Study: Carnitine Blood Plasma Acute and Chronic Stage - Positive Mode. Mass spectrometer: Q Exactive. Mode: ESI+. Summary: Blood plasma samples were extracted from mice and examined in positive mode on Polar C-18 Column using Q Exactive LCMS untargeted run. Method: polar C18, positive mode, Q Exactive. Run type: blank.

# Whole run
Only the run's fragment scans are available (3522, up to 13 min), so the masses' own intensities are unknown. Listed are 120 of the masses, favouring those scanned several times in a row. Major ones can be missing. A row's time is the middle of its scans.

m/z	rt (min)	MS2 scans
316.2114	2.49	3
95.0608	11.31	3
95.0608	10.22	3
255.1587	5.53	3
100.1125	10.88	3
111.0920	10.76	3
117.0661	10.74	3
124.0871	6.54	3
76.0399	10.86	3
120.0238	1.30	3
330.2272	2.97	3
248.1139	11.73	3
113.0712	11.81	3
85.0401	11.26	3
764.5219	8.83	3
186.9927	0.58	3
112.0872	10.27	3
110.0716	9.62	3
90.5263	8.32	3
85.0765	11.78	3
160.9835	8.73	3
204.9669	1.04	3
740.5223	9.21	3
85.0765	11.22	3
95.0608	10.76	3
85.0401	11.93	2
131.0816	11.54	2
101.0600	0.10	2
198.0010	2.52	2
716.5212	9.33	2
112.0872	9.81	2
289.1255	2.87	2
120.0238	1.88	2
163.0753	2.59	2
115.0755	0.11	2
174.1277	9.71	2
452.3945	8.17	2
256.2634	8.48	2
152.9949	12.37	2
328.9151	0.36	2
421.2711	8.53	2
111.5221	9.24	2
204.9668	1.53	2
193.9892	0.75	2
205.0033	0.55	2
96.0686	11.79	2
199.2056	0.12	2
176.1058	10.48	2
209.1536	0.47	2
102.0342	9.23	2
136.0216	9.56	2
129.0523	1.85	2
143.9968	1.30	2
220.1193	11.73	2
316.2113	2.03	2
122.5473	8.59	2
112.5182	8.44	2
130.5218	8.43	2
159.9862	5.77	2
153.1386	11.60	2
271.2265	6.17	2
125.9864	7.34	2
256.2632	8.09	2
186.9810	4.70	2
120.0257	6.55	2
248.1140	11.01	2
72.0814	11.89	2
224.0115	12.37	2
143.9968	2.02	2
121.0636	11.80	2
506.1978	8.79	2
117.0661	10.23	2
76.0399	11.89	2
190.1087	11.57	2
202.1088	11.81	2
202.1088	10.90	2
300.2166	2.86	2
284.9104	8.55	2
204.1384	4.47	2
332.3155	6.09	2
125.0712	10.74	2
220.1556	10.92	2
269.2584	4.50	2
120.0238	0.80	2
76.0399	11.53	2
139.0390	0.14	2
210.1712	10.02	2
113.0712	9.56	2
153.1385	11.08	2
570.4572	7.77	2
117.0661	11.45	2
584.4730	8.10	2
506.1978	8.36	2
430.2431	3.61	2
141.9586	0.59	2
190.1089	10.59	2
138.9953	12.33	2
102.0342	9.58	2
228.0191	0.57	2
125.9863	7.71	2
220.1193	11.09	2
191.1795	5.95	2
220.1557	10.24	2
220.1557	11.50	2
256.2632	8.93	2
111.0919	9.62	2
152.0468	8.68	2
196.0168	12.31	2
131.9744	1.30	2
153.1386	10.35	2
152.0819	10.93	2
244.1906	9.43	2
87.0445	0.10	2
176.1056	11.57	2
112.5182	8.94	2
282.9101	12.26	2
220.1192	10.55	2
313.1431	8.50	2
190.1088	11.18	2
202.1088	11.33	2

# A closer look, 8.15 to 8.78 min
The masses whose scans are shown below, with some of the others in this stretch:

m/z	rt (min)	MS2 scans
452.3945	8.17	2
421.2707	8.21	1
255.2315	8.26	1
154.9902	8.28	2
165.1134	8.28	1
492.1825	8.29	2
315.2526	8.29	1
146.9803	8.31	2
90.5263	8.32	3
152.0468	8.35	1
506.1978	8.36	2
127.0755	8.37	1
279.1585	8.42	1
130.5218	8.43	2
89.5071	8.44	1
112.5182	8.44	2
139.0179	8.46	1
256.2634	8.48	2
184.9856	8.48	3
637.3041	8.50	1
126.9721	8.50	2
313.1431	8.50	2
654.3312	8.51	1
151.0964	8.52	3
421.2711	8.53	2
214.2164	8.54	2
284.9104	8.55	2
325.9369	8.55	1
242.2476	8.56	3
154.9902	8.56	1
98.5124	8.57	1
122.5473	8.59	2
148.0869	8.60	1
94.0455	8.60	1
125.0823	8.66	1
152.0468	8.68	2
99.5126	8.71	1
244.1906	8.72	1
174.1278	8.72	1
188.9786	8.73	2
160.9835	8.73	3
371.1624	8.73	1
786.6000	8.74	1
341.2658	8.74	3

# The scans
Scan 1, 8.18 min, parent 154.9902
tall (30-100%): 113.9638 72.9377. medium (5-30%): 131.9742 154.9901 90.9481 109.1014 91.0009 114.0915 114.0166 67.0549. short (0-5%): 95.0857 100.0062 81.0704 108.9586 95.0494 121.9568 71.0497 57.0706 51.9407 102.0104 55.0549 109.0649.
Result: Likely inorganic or metal-containing ion.

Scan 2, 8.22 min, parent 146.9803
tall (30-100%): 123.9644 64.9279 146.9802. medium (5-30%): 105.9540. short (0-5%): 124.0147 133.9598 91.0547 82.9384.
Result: Likely inorganic or metal-containing ion.

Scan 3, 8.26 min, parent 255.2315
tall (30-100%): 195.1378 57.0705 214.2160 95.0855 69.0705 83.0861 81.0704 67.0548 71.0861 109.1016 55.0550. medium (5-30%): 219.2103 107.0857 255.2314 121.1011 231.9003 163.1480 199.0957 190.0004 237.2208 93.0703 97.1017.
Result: Composition C16H31O2+; not identified further. Class: Fatty Acyls.
Peak formulas, by exact mass: 255.2314 precursor; 237.2208 C16H29O+; 219.2103 C16H27+; 121.1011 C9H13+; 109.1016 C8H13+; 107.0857 C8H11+; 97.1017 C7H13+; 95.0855 C7H11+; 93.0703 C7H9+; 83.0861 C6H11+; 81.0704 C6H9+; 71.0861 C5H11+; 69.0705 C5H9+; 67.0548 C5H7+; 57.0705 C4H9+; 55.0550 C4H7+

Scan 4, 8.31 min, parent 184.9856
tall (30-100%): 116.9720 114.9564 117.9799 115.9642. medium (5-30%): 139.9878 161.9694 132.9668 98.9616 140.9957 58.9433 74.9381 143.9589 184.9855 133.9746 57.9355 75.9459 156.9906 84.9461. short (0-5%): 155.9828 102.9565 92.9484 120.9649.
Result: Likely inorganic or metal-containing ion.

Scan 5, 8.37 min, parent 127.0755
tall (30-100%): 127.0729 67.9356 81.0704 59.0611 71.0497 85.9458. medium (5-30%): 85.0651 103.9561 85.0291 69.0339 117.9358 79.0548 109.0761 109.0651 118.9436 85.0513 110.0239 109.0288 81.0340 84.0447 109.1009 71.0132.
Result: Composition C7H11O2+; not identified further.

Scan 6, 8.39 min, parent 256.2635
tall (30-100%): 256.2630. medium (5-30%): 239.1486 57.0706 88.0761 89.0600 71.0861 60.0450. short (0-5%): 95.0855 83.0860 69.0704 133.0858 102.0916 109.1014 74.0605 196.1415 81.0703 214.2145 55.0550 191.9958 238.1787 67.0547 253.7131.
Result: [M+H]+ of C16H33NO; a weak lead is Palmitamide, CCCCCCCCCCCCCCCC(N)=O or something close to it. Class: Fatty Acyls.
Peak formulas, by exact mass: 256.2630 precursor; 109.1014 C8H13+; 102.0916 C5H12NO+; 95.0855 C7H11+; 88.0761 C4H10NO+; 83.0860 C6H11+; 81.0703 C6H9+; 74.0605 C3H8NO+; 71.0861 C5H11+; 69.0704 C5H9+; 67.0547 C5H7+; 60.0450 C2H6NO+; 57.0706 C4H9+; 55.0550 C4H7+

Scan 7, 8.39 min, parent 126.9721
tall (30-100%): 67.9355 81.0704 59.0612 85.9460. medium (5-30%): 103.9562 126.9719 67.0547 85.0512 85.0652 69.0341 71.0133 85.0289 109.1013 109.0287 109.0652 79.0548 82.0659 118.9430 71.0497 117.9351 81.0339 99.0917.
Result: Likely chromium adduct ion: CrC2H5NO2+.

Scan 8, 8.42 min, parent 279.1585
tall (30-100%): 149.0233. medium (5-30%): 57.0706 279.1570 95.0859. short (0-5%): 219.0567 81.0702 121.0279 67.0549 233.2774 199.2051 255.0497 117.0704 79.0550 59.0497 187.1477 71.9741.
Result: [M+H]+ of C16H22O4; a weak lead is Dibutyl phthalate, CCCCOC(=O)c1ccccc1C(=O)OCCCC or something close to it. Class: Benzene and substituted derivatives.
Peak formulas, by exact mass: 279.1570 precursor; 149.0233 C8H5O3+; 95.0859 C7H11+; 57.0706 C4H9+

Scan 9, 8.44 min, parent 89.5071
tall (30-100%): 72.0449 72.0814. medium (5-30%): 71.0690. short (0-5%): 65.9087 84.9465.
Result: No annotation.

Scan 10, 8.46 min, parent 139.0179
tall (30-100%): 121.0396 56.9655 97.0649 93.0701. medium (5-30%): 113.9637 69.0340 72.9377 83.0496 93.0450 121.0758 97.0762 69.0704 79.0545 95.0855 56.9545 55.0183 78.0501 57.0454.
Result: Small ions: 57.0454 C2H5N2+.

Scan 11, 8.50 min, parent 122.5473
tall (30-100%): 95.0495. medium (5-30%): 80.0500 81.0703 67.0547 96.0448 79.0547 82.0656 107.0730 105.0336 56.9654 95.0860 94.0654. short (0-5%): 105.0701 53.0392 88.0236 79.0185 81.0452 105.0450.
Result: Not annotated.

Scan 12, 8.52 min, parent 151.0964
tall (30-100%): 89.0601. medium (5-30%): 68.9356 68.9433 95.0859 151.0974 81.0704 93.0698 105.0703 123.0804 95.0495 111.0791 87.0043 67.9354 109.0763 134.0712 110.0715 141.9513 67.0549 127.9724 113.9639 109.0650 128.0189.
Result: Likely Triethylene glycol, OCCOCCOCCO (C6H14O4, [M+H]+).

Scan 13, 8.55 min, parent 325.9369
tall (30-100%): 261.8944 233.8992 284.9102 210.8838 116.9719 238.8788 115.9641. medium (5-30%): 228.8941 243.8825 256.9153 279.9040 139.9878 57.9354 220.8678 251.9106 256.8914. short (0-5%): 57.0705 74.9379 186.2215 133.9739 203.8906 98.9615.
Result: Likely inorganic or metal-containing ion.

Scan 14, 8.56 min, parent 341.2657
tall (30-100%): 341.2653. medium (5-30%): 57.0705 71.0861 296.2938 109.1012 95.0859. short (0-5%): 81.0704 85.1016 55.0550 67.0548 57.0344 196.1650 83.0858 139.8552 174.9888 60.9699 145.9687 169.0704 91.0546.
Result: Small ions: 109.1012 C8H13+, 95.0859 C7H11+, 91.0546 C7H7+, 85.1016 C6H13+, 83.0858 C6H11+, 81.0704 C6H9+, 71.0861 C5H11+, 67.0548 C5H7+, 57.0705 C4H9+, 55.0550 C4H7+.

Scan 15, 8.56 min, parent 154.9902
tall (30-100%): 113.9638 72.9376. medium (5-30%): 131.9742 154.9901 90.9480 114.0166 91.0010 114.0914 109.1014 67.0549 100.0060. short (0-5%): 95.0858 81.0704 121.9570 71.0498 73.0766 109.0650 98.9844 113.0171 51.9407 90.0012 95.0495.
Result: Likely inorganic or metal-containing ion.

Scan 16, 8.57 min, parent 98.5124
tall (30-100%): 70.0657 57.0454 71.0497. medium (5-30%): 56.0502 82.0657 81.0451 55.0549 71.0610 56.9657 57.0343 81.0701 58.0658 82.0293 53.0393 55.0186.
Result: No confident match or formula.

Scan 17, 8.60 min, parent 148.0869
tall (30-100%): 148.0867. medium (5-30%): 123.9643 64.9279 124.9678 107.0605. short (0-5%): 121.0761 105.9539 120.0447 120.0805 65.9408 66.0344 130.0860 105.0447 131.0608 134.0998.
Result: Tentative composition C8H10N3+.

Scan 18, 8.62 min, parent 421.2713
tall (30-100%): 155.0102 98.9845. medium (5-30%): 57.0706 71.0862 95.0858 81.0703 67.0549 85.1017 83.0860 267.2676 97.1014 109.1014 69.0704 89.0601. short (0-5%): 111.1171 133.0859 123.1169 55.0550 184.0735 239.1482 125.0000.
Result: Tentative composition C21H42O6P+. Class: Glycerophospholipids.
Chance of each structure for C21H41O6P [M+H]+: 0.41 CPA(18:0/0:0), CCCCCCCCCCCCCCCCCC(=O)OCC1COP(=O)(O)O1; 0.59 something else
Peak formulas, by exact mass: 155.0102 C3H8O5P+; 109.1014 C8H13+; 98.9845 H4O4P+; 97.1014 C7H13+; 95.0858 C7H11+; 85.1017 C6H13+; 83.0860 C6H11+; 81.0703 C6H9+; 71.0862 C5H11+; 69.0704 C5H9+; 67.0549 C5H7+; 57.0706 C4H9+

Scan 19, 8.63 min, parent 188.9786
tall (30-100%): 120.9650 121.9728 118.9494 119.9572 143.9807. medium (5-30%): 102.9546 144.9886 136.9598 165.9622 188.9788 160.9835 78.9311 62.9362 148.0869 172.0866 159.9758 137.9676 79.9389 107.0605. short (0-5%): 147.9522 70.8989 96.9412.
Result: Likely inorganic or metal-containing ion.

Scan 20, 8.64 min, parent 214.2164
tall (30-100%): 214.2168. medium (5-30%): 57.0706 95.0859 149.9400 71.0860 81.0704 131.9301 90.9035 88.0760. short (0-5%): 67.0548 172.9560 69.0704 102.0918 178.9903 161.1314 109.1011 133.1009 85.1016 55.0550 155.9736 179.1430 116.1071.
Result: C13H28NO+; most likely C13H27NO as [M+H]+. No structure assigned.
Chance of each structure for C13H27NO [M+H]+: 0.21 N-methyldodecanamide, CCCCCCCCCCCC(=O)NC; 0.08 Tridecanamide, CCCCCCCCCCCCC(N)=O; 0.04 N,N-dimethylundecanamide, CCCCCCCCCCC(=O)N(C)C; 0.67 something else
Peak formulas, by exact mass: 214.2168 precursor; 116.1071 C6H14NO+; 109.1011 C8H13+; 102.0918 C5H12NO+; 95.0859 C7H11+; 88.0760 C4H10NO+; 85.1016 C6H13+; 81.0704 C6H9+; 71.0860 C5H11+; 69.0704 C5H9+; 67.0548 C5H7+; 57.0706 C4H9+; 55.0550 C4H7+

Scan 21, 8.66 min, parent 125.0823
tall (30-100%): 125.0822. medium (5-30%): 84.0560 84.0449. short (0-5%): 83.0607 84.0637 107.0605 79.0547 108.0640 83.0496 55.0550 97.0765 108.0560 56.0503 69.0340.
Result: Small ions: 108.0560 C5H6N3+, 97.0765 C5H9N2+, 84.0560 C3H6N3+, 84.0449 C4H6NO+, 83.0607 C4H7N2+, 83.0496 C5H7O+, 79.0547 C6H7+, 69.0340 C4H5O+, 56.0503 C3H6N+, 55.0550 C4H7+. Commonly read as 84.0449 (glutamate or glutamine fragment), though other structures fit.

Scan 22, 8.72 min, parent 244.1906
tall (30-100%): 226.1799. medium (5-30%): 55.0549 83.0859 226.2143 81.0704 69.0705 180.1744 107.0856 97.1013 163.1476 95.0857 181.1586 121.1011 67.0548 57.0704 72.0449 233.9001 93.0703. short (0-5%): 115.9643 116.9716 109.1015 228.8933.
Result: C13H26NO3+; most likely C13H25NO3 as [M+H]+. No structure assigned.
Chance of each structure for C13H25NO3 [M+H]+: 0.09 CN(C)C(=O)CCCCCCCCCC(=O)O (in silico); 0.04 N-Undecanoylglycine, CCCCCCCCCCC(=O)NCC(=O)O; 0.04 12-formamidododecanoic acid, O=CNCCCCCCCCCCCC(=O)O; 0.03 12-(methylamino)-12-oxododecanoic acid, CNC(=O)CCCCCCCCCCC(=O)O; 0.80 something else
Peak formulas, by exact mass: 226.1799 C13H24NO2+; 181.1586 C12H21O+; 180.1744 C12H22N+; 163.1476 C12H19+; 121.1011 C9H13+; 107.0856 C8H11+; 97.1013 C7H13+; 95.0857 C7H11+; 93.0703 C7H9+; 83.0859 C6H11+; 81.0704 C6H9+; 72.0449 C3H6NO+; 69.0705 C5H9+; 67.0548 C5H7+; 57.0704 C4H9+; 55.0549 C4H7+

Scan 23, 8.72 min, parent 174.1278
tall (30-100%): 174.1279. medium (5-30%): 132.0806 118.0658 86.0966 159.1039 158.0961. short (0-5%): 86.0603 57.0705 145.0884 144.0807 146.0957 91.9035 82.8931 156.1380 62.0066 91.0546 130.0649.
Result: Likely 2,2,4-Trimethyl-1,2-dihydroquinoline, CC1=CC(C)(C)Nc2ccccc21 or a close isomer (C12H15N, [M+H]+). Class: Quinolines and derivatives.
Chance of each structure for C12H15N [M+H]+: 0.42 2,2,4-Trimethyl-1,2-dihydroquinoline, CC1=CC(C)(C)Nc2ccccc21; 0.58 something else
Peak formulas, by exact mass: 174.1279 precursor; 159.1039 C11H13N+•; 158.0961 C11H12N+; 145.0884 C10H11N+•; 144.0807 C10H10N+; 132.0806 C9H10N+; 130.0649 C9H8N+; 118.0658 C8H8N+; 91.0546 C7H7+; 86.0966 C5H12N+; 57.0705 C4H9+

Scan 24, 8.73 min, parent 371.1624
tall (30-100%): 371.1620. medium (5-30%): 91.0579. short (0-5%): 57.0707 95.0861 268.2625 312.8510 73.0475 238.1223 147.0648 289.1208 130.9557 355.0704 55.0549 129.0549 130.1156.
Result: Small ions: 129.0549 C6H9O3+, 95.0861 C7H11+, 55.0549 C4H7+.

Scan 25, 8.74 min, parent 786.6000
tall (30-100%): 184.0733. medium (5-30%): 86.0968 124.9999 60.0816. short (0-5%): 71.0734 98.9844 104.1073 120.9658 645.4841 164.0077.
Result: PC 36:2, C44H84NO8P, [M+H]+; phosphatidylcholine by its class-specific fragments.
Peak formulas, by exact mass: 184.0733 C5H15NO4P+; 124.9999 C2H6O4P+; 86.0968 C5H12N+; 60.0816 C3H10N+

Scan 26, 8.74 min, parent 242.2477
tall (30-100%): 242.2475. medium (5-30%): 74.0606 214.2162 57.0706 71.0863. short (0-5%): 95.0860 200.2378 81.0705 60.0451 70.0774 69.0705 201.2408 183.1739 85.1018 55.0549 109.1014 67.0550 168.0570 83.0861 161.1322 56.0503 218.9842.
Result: C15H32NO+; most likely C15H31NO as [M+H]+. No structure assigned.
Peak formulas, by exact mass: 242.2475 precursor; 214.2162 C13H28NO+; 200.2378 C13H30N+; 183.1739 C12H23O+; 109.1014 C8H13+; 95.0860 C7H11+; 85.1018 C6H13+; 83.0861 C6H11+; 81.0705 C6H9+; 74.0606 C3H8NO+; 71.0863 C5H11+; 69.0705 C5H9+; 67.0550 C5H7+; 60.0451 C2H6NO+; 57.0706 C4H9+; 56.0503 C3H6N+; 55.0549 C4H7+

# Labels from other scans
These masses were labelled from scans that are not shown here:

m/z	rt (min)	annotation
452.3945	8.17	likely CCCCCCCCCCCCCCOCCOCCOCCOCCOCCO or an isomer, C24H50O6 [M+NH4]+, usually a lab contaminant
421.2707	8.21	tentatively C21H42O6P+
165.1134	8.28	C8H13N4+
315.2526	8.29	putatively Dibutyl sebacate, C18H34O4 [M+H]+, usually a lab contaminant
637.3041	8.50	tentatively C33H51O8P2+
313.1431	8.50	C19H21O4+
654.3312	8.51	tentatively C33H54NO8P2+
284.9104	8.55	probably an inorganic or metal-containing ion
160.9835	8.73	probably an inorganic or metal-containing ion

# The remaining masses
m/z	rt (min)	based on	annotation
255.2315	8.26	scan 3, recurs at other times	C16H31O2+ (perhaps background, or a peak's tail)
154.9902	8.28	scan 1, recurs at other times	probably an inorganic or metal-containing ion (perhaps background, or a peak's tail)
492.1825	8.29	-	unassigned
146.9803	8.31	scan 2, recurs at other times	probably an inorganic or metal-containing ion (perhaps background, or a peak's tail)
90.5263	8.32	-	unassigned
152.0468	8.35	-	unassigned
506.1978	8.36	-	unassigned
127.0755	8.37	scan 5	probably C7H11O2+
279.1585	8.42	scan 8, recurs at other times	tentatively Dibutyl phthalate or an isomer, C16H22O4 [M+H]+, usually a lab contaminant (perhaps background, or a peak's tail)
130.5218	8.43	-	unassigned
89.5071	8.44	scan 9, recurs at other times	unassigned (perhaps background, or a peak's tail)
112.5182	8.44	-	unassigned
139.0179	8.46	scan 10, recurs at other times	unassigned (perhaps background, or a peak's tail)
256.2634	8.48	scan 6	tentatively Palmitamide or an isomer, C16H33NO [M+H]+, usually a lab contaminant
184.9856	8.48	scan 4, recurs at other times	probably an inorganic or metal-containing ion (perhaps background, or a peak's tail)
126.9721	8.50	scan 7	probably a chromium adduct ion
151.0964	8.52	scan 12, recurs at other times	likely Triethylene glycol, C6H14O4 [M+H]+, usually a lab contaminant (perhaps background, or a peak's tail)
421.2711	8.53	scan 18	tentatively C21H42O6P+
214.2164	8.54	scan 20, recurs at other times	probably C13H27NO [M+H]+ (perhaps background, or a peak's tail)
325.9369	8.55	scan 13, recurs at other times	probably an inorganic or metal-containing ion (perhaps background, or a peak's tail)
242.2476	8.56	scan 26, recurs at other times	probably C15H31NO [M+H]+ (perhaps background, or a peak's tail)
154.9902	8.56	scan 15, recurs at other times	probably an inorganic or metal-containing ion (perhaps background, or a peak's tail)
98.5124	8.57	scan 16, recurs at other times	unassigned (perhaps background, or a peak's tail)
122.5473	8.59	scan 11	unassigned
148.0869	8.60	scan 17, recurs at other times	tentatively C8H10N3+ (perhaps background, or a peak's tail)
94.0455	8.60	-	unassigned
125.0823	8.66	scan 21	unassigned
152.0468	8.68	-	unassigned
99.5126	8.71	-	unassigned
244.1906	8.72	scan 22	probably C13H25NO3 [M+H]+
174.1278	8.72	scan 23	likely 2,2,4-Trimethyl-1,2-dihydroquinoline or an isomer, C12H15N [M+H]+, usually a lab contaminant
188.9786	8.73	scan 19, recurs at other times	probably an inorganic or metal-containing ion (perhaps background, or a peak's tail)
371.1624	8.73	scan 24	unassigned
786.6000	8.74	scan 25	PC 36:2, C44H84NO8P [M+H]+
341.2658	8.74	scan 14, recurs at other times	unassigned (perhaps background, or a peak's tail)